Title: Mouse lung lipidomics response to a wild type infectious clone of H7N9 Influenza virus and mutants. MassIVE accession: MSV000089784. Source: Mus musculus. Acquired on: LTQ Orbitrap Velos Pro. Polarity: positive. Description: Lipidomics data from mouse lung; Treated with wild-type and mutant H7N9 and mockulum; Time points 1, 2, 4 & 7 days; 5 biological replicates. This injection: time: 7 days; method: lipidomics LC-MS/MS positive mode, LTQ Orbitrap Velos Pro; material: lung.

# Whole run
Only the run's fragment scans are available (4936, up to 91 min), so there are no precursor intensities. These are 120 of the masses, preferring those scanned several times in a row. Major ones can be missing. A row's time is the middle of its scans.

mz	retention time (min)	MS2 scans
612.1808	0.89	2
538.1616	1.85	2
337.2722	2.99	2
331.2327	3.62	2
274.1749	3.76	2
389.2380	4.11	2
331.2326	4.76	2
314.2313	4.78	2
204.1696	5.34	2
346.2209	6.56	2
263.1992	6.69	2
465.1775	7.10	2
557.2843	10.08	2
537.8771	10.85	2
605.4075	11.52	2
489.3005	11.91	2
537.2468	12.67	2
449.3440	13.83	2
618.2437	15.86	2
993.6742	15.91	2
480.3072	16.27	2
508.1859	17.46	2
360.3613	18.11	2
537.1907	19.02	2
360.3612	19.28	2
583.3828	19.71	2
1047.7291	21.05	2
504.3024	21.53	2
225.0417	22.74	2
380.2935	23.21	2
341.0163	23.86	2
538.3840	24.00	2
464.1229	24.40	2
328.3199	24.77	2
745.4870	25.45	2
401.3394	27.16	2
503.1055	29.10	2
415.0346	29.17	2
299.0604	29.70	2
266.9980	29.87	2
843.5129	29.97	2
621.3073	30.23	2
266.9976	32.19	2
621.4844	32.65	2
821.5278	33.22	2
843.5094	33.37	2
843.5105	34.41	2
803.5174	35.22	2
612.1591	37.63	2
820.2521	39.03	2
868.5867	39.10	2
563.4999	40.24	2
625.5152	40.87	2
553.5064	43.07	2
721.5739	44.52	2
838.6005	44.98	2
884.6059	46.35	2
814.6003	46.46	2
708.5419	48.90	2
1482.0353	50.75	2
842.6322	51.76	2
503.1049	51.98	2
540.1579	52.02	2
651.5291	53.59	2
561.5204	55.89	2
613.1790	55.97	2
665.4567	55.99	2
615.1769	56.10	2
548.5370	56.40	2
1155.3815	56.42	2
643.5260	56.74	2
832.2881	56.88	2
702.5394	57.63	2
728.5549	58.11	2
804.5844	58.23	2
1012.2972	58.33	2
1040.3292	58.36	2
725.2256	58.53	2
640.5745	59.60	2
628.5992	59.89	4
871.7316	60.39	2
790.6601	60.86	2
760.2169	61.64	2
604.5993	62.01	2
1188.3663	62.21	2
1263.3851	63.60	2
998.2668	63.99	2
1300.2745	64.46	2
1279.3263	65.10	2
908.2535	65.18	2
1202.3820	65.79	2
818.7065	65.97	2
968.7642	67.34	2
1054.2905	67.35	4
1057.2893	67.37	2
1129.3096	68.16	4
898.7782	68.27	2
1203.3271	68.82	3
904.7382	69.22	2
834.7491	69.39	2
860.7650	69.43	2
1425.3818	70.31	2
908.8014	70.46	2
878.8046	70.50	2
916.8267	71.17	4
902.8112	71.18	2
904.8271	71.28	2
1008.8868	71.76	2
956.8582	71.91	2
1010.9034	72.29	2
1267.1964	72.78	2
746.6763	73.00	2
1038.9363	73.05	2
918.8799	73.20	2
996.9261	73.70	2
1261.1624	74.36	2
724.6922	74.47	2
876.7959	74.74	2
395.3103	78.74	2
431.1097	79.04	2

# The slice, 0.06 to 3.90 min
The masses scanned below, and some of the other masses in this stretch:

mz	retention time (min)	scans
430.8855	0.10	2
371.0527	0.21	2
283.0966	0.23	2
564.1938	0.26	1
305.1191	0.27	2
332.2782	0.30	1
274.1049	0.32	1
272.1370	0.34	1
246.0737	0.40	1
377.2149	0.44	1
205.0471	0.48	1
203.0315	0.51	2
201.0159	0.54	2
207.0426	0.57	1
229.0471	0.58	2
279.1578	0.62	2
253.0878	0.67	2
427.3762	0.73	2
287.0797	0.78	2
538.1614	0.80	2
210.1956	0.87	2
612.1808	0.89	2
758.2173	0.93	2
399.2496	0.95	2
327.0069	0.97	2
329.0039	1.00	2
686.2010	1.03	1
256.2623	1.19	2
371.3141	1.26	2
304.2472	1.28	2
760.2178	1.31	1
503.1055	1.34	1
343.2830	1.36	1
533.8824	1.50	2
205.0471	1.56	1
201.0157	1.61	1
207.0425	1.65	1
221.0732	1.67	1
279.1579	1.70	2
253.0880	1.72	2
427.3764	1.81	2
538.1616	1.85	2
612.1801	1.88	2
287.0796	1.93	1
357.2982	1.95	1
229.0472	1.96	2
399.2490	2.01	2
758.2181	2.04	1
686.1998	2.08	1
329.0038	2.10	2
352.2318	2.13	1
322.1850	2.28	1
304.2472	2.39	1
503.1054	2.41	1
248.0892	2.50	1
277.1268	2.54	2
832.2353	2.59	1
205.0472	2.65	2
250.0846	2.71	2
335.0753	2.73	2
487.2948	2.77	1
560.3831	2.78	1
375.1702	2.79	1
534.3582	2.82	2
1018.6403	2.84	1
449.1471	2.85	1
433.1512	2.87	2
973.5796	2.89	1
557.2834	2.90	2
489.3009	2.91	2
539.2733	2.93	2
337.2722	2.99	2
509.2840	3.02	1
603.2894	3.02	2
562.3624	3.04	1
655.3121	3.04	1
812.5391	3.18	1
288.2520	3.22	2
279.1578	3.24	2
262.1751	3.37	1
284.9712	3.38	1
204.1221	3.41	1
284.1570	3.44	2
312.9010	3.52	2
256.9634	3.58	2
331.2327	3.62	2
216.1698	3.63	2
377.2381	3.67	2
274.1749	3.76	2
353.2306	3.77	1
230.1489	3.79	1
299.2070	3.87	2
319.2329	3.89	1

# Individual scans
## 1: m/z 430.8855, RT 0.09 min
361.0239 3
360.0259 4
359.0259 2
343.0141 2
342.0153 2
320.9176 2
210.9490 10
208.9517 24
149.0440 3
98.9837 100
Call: Reads as inorganic or metal-containing ion. Confidence 0.80.

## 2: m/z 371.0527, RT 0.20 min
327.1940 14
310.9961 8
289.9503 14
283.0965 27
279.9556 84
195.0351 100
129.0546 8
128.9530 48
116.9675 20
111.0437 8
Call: Reads as metal adduct ion. A better scan would help confirm this. Confidence 0.76.

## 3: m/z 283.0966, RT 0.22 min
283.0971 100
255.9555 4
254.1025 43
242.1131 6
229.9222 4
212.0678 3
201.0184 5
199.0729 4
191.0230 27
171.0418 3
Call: Reads as metal adduct ion. Confidence 0.55.

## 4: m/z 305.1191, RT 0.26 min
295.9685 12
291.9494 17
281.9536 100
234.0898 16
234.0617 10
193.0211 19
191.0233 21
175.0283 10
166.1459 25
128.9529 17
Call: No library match. Formula: undetermined.

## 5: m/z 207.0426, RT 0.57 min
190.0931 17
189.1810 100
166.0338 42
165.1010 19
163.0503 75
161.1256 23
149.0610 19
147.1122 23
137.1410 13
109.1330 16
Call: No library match. Formula: undetermined.

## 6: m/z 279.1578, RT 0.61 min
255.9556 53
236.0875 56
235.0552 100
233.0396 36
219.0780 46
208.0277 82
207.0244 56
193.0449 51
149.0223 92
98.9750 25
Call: Best ion formula, uncertain: C16H23O4+. A better scan would help confirm this.

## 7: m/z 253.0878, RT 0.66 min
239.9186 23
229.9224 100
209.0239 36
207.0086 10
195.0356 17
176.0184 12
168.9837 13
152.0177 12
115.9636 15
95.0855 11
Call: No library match. Formula: undetermined. Small ions: 95.0855 C7H11+.

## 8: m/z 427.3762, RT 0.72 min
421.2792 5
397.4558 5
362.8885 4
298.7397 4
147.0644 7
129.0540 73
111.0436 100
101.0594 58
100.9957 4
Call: Likely formula C26H50O4 ([M+H]+, ion C26H51O4+). Confidence 0.99. Likely class: Fatty Acyls.
Assigned peaks: 147.0644: C6H11O4+; 129.0540: C6H9O3+; 111.0436: C6H7O2+; 101.0594: C5H9O2+
Possible structures for C26H50O4 [M+H]+ (probability): bis(8-methylnonyl) hexanedioate, CC(C)CCCCCCCOC(=O)CCCCC(=O)OCCCCCCCC(C)C (21%); didecyl hexanedioate, CCCCCCCCCCOC(=O)CCCCC(=O)OCCCCCCCCCC (8%); bis(5-methyl-2-propan-2-ylhexyl) hexanedioate, CC(C)CCC(COC(=O)CCCCC(=O)OCC(CCC(C)C)C(C)C)C(C)C (3%); none of these (68%)

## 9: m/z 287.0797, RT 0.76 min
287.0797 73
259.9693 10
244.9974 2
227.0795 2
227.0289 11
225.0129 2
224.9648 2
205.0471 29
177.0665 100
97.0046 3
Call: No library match. Ranked ion formulas (unconfirmed): C9H21O6P2+, score 0.18.

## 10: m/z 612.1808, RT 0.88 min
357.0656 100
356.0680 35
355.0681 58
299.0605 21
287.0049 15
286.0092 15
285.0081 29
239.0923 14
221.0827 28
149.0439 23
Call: Reads as siloxane background ion. A better scan would help confirm this. Confidence 0.87.

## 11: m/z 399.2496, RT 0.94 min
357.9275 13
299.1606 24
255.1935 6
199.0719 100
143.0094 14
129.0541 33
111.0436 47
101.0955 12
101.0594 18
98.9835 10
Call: Likely Tri(butoxyethyl)phosphate, CCCCOCCOP(=O)(OCCOCCCC)OCCOCCCC or a close isomer (C18H39O7P, [M+H]+). Confidence 0.86. Likely class: Organic phosphoric acids and derivatives.
Assigned peaks: 299.1606: C12H28O6P+; 255.1935: C15H27O3+; 199.0719: C6H16O5P+; 143.0094: C2H8O5P+; 129.0541: C6H9O3+; 111.0436: C6H7O2+; 101.0955: C6H13O+; 101.0594: C5H9O2+; 98.9835: H4O4P+
Possible structures for C18H39O7P [M+H]+ (probability): Tri(butoxyethyl)phosphate, CCCCOCCOP(=O)(OCCOCCCC)OCCOCCCC (43%); none of these (57%)

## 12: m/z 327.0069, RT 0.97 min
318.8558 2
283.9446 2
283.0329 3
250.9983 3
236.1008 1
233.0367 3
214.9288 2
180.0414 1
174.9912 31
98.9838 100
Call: Best ion formula, uncertain: C9H19Cl3O4P+. Confidence 0.88. Likely class: Organic phosphoric acids and derivatives.

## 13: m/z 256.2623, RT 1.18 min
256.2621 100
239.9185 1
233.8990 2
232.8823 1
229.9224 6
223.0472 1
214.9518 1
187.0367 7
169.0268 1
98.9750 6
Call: Best ion formula, uncertain: C16H34NO+. A better scan would help confirm this.

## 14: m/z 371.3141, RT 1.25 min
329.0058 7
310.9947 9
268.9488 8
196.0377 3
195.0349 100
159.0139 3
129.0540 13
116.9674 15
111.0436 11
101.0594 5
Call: The ion is C22H43O4+. Much of the strong signal is not assigned to this ion.

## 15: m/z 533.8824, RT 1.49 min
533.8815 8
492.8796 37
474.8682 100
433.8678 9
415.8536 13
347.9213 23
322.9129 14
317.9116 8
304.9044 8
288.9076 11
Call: Reads as inorganic or metal-containing ion. Confidence 0.80.

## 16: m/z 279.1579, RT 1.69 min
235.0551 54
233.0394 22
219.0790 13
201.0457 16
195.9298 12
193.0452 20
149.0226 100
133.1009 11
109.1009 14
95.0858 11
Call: Likely formula C16H22O4 ([M+H]+, ion C16H23O4+).

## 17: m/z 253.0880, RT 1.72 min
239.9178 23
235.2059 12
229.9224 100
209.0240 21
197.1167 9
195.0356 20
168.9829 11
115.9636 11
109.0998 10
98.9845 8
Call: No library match. Formula: undetermined.

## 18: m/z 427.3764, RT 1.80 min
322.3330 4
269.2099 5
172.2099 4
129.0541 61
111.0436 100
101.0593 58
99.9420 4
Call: Likely formula C26H50O4 ([M+H]+, ion C26H51O4+). Confidence 0.99.
Assigned peaks: 269.2099: C16H29O3+; 129.0541: C6H9O3+; 111.0436: C6H7O2+; 101.0593: C5H9O2+
Possible structures for C26H50O4 [M+H]+ (probability): bis(8-methylnonyl) hexanedioate, CC(C)CCCCCCCOC(=O)CCCCC(=O)OCCCCCCCC(C)C (21%); didecyl hexanedioate, CCCCCCCCCCOC(=O)CCCCC(=O)OCCCCCCCCCC (8%); bis(5-methyl-2-propan-2-ylhexyl) hexanedioate, CC(C)CCC(COC(=O)CCCCC(=O)OCC(CCC(C)C)C(C)C)C(C)C (3%); none of these (68%)

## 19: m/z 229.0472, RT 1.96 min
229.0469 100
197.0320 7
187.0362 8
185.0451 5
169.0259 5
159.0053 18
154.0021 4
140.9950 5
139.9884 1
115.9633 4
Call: Reads as nickel adduct ion (NiC8H15N2O2+). Confidence 0.63.

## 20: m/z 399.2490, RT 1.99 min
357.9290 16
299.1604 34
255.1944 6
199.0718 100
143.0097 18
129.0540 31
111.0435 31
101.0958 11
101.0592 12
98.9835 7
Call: Likely Tri(butoxyethyl)phosphate, CCCCOCCOP(=O)(OCCOCCCC)OCCOCCCC or a close isomer (C18H39O7P, [M+H]+). Confidence 0.86. Likely class: Organic phosphoric acids and derivatives.
Assigned peaks: 299.1604: C12H28O6P+; 255.1944: C15H27O3+; 199.0718: C6H16O5P+; 143.0097: C2H8O5P+; 129.0540: C6H9O3+; 111.0435: C6H7O2+; 101.0958: C6H13O+; 101.0592: C5H9O2+; 98.9835: H4O4P+
Possible structures for C18H39O7P [M+H]+ (probability): Tri(butoxyethyl)phosphate, CCCCOCCOP(=O)(OCCOCCCC)OCCOCCCC (44%); none of these (56%)

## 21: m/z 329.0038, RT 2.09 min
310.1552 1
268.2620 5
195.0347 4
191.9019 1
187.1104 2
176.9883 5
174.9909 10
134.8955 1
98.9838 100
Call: Best ion formula, uncertain: C9H19Cl3O4P+. The selected precursor is its M+2 isotope peak. Confidence 0.67.

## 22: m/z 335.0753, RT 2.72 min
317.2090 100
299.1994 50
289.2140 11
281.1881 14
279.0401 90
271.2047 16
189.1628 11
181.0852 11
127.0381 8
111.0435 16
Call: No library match. Formula: undetermined. Small ions: 111.0435 C6H7O2+.

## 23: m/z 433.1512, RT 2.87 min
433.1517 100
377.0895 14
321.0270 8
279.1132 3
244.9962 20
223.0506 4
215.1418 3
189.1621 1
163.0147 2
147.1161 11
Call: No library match. Ranked ion formulas (unconfirmed): C24H27NaO4P+, score 0.14. Precursor loses C4H8 to 377.0895. Small ions: 147.1161 C11H15+.

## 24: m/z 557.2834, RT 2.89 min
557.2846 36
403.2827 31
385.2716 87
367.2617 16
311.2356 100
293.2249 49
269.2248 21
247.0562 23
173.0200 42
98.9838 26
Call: Probably LPG 22:6, C28H45O9P, as [M+H]+. Confidence 0.85.
Assigned peaks: 557.2846: C28H46O9P+ (precursor); 403.2827: C25H39O4+; 367.2617: C25H35O2+; 311.2356: C22H31O+; 293.2249: C22H29+; 269.2248: C20H29+; 247.0562: C6H16O8P+; 173.0200: C3H10O6P+; 98.9838: H4O4P+

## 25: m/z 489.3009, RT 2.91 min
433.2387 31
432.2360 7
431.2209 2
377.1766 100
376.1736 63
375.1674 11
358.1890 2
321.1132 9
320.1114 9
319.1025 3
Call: Best ion formula, uncertain: C29H44O4P+. The selected precursor is its M+2 isotope peak.

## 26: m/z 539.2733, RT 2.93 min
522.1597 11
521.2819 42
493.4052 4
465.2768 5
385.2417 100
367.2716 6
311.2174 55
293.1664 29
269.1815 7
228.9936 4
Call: Comes out with scan 24, and the two masses fit one molecule, C28H45O9P, as [M+H]+ there and [M+H-H2O]+ here. The ion is then C28H44O8P+.

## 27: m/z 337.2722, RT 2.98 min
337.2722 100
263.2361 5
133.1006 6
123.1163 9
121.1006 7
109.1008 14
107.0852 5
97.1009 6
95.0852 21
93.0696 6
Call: Probably MG 18:2, C21H38O4, as [M+H-H2O]+. Confidence 0.72.
Assigned peaks: 337.2722: C21H37O3+ (precursor); 263.2361: C18H31O+ (loss of C3H6O2); 133.1006: C10H13+; 123.1163: C9H15+; 121.1006: C9H13+; 109.1008: C8H13+; 107.0852: C8H11+; 97.1009: C7H13+; 95.0852: C7H11+; 93.0696: C7H9+

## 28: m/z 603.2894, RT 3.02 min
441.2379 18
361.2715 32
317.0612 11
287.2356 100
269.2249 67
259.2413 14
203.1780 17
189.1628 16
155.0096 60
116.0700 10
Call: Best ion formula, uncertain: C29H48O11P+. Confidence 0.69.
Assigned peaks: 441.2379: C23H38O6P+; 361.2715: C23H37O3+; 317.0612: C9H18O10P+; 287.2356: C20H31O+; 269.2249: C20H29+; 259.2413: C19H31+; 203.1780: C15H23+; 189.1628: C14H21+; 155.0096: C3H8O5P+

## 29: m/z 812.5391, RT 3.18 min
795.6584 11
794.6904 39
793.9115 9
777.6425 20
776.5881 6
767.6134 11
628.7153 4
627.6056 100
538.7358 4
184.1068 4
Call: Best ion formula, uncertain: C44H79NO10P+.
Assigned peaks: 627.6056: C43H79O2+

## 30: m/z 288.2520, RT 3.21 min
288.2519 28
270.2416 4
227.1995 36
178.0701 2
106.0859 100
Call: Likely Lauryl diethanolamide, CCCCCCCCCCCC(=O)N(CCO)CCO or a close isomer (C16H33NO3, [M+H]+). Confidence 0.83. Likely class: Fatty Acyls.
Assigned peaks: 288.2519: C16H34NO3+ (precursor); 270.2416: C16H32NO2+ (loss of H2O); 227.1995: C14H27O2+ (loss of C2H7NO); 106.0859: C4H12NO2+
Possible structures for C16H33NO3 [M+H]+ (probability): Lauryl diethanolamide, CCCCCCCCCCCC(=O)N(CCO)CCO (43%); none of these (57%)

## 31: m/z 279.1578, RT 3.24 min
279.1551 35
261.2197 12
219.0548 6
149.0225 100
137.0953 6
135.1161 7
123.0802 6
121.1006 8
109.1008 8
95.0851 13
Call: Likely formula C16H22O4 ([M+H]+, ion C16H23O4+). Confidence 0.96.
Assigned peaks: 279.1551: C16H23O4+ (precursor); 149.0225: C8H5O3+; 137.0953: C9H13O+; 135.1161: C10H15+; 123.0802: C8H11O+; 121.1006: C9H13+; 109.1008: C8H13+; 95.0851: C7H11+
Possible structures for C16H22O4 [M+H]+ (probability): Dibutyl phthalate, CCCCOC(=O)c1ccccc1C(=O)OCCCC (20%); Diisobutyl phthalate, CC(C)COC(=O)c1ccccc1C(=O)OCC(C)C (11%); MEHP, CCCCC(CC)COC(=O)c1ccccc1C(=O)O (6%); Octyl hydrogen phthalate, CCCCCCCCOC(=O)c1ccccc1C(=O)O (4%); none of these (59%)

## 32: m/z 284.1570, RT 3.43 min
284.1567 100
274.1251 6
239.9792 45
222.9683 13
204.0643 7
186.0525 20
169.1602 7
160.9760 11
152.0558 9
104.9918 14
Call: Best ion formula, uncertain: C11H23N3NaO4+. This ion alone may not settle the call.

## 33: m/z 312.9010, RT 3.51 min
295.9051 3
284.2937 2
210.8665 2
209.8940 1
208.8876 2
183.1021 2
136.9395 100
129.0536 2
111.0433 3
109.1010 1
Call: Reads as inorganic or metal-containing ion. Confidence 0.80.

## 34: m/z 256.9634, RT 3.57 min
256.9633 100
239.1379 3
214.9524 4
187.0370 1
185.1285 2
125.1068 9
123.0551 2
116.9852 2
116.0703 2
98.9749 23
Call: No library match. Formula: undetermined. Precursor loses C2H2O to 214.9524.

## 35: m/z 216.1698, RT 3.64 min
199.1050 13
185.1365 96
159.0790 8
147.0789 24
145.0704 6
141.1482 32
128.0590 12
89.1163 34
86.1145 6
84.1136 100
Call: The ion is C10H22N3O2+. A better scan would help confirm this. Much of the strong signal is not assigned to this ion.

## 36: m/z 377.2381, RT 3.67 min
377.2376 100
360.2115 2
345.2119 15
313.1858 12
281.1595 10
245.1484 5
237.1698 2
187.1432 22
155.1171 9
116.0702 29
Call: [M+H]+ of C16H32N4O6; best candidate, uncertain: COC(=O)NCCCNCCCCN(CCCNC(=O)OC)C(=O)OC. Confidence 0.70.
Assigned peaks: 377.2376: C16H33N4O6+ (precursor); 360.2115: C16H30N3O6+ (loss of NH3); 345.2119: C15H29N4O5+ (loss of CH4O); 313.1858: C14H25N4O4+; 281.1595: C13H21N4O3+; 245.1484: C11H21N2O4+; 237.1698: C11H25O5+; 187.1432: C9H19N2O2+; 155.1171: C8H15N2O+; 116.0702: C5H10NO2+
Possible structures for C16H32N4O6 [M+H]+ (probability): COC(=O)NCCCNCCCCN(CCCNC(=O)OC)C(=O)OC (70%); none of these (30%)

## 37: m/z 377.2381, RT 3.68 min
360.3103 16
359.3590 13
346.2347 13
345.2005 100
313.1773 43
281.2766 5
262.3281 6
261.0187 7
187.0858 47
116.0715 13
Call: Best ion formula, uncertain: C16H33N4O6+. A better scan would help confirm this.

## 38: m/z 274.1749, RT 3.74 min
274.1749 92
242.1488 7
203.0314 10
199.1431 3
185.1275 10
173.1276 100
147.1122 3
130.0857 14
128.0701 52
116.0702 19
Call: Best ion formula, uncertain: C12H24N3O4+. Confidence 0.80.
Assigned peaks: 274.1749: C12H24N3O4+ (precursor); 242.1488: C11H20N3O3+ (loss of CH4O); 185.1275: C9H17N2O2+ (loss of C3H7NO2); 173.1276: C8H17N2O2+; 130.0857: C6H12NO2+; 128.0701: C6H10NO2+; 116.0702: C5H10NO2+

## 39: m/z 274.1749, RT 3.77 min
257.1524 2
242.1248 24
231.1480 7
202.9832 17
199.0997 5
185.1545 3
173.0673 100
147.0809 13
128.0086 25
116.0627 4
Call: Best ion formula, uncertain: C12H24N3O4+. A better scan would help confirm this. Confidence 0.79.
Assigned peaks: 242.1248: C11H18N2O4+•; 147.0809: C10H11O+; 128.0086: C3H2N3O3+

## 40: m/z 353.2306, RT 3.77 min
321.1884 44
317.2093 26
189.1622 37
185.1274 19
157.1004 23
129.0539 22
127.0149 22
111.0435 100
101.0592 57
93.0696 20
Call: Best ion formula, uncertain: C20H33O5+. Confidence 0.69.
Assigned peaks: 317.2093: C20H29O3+ (loss of 2 H2O); 189.1622: C14H21+; 157.1004: C12H13+; 129.0539: C6H9O3+; 111.0435: C6H7O2+; 101.0592: C5H9O2+; 93.0696: C7H9+

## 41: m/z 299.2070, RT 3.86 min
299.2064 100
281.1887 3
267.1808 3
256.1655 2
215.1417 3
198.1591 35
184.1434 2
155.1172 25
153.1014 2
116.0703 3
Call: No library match. Formula: undetermined. Small ions: 155.1172 C8H15N2O+, 116.0703 C5H10NO2+.

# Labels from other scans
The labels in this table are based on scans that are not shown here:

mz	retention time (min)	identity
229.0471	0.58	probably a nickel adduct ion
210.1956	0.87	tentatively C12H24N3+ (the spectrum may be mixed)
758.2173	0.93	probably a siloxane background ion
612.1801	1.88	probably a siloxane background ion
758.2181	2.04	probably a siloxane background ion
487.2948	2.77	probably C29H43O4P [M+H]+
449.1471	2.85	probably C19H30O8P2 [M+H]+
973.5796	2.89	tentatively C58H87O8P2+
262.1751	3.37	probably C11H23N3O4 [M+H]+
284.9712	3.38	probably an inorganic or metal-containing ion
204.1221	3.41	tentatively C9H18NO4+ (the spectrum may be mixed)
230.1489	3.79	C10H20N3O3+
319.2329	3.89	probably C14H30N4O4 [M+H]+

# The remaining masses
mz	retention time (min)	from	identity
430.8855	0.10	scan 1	probably an inorganic or metal-containing ion
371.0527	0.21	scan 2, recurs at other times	probably a metal adduct ion (perhaps background, or a peak's tail)
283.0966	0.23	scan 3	probably a metal adduct ion
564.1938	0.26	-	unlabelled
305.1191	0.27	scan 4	unlabelled
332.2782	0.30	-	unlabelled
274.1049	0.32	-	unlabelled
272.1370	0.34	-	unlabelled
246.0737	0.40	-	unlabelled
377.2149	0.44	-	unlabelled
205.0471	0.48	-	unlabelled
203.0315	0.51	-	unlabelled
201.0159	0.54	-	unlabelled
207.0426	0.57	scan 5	unlabelled
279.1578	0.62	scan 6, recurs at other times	tentatively C16H23O4+ (perhaps background, or a peak's tail)
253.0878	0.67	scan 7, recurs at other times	unlabelled (perhaps background, or a peak's tail)
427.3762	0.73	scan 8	probably C26H50O4 [M+H]+
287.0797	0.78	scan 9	unlabelled
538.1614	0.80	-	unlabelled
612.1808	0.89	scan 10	probably a siloxane background ion
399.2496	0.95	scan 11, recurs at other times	likely Tri(butoxyethyl)phosphate or an isomer, C18H39O7P [M+H]+, usually a lab contaminant (perhaps background, or a peak's tail)
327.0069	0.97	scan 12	tentatively C9H19Cl3O4P+
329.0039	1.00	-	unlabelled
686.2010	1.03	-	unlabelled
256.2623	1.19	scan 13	tentatively C16H34NO+
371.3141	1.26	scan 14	probably C22H43O4+ (the spectrum may be mixed)
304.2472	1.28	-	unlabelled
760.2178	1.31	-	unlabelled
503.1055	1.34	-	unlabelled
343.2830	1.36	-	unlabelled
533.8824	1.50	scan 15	probably an inorganic or metal-containing ion
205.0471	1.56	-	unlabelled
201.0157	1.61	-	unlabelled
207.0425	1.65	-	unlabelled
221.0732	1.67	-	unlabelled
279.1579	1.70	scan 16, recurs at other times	probably C16H22O4 [M+H]+ (perhaps background, or a peak's tail)
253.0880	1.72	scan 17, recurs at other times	unlabelled (perhaps background, or a peak's tail)
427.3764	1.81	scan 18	probably C26H50O4 [M+H]+
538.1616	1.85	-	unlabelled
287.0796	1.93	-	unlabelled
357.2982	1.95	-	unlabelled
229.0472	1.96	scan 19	probably a nickel adduct ion
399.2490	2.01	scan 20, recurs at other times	likely Tri(butoxyethyl)phosphate or an isomer, C18H39O7P [M+H]+, usually a lab contaminant (perhaps background, or a peak's tail)
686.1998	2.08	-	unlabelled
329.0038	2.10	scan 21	perhaps an isotope peak of C9H19Cl3O4P+
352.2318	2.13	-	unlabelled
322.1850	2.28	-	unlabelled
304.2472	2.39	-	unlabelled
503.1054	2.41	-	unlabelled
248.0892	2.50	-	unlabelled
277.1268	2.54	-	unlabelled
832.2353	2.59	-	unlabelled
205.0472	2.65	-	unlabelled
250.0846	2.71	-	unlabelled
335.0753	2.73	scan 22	unlabelled
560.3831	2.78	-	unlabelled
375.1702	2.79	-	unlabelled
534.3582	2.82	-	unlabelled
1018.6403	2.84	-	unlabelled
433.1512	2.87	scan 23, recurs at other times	unlabelled (perhaps background, or a peak's tail)
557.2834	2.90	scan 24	likely LPG 22:6, C28H45O9P [M+H]+
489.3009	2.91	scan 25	perhaps an isotope peak of C29H44O4P+
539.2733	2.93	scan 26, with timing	probably [M+H-H2O]+ of the molecule that gives 557.2834 (likely LPG 22:6)
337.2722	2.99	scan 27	likely MG 18:2, C21H38O4 [M+H-H2O]+
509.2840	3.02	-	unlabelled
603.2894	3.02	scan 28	tentatively C29H48O11P+
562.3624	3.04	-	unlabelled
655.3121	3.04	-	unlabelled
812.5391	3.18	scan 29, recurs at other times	tentatively C44H79NO10P+ (perhaps background, or a peak's tail)
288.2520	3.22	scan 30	likely Lauryl diethanolamide or an isomer, C16H33NO3 [M+H]+, usually a lab contaminant
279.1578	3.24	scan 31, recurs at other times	probably C16H22O4 [M+H]+ (perhaps background, or a peak's tail)
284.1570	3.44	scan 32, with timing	probably [M+Na]+ of the molecule that gives 262.1751 (C11H23N3O4)
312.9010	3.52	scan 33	probably an inorganic or metal-containing ion
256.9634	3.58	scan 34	unlabelled
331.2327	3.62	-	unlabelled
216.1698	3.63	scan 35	probably C10H22N3O2+ (the spectrum may be mixed)
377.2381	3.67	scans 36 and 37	tentatively COC(=O)NCCCNCCCCN(CCCNC(=O)OC)C(=O)OC, C16H32N4O6 [M+H]+
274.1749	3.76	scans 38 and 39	tentatively C12H24N3O4+
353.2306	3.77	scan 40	tentatively C20H33O5+
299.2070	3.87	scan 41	unlabelled

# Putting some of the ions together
- At 2.90 min, 2 masses probably come from one molecule, likely LPG 22:6 (C28H45O9P): 557.2834 [M+H]+ and 539.2733 [M+H-H2O]+.
- At 3.37 min, 2 masses probably come from one molecule, C11H23N3O4: 262.1751 [M+H]+ and 284.1570 [M+Na]+.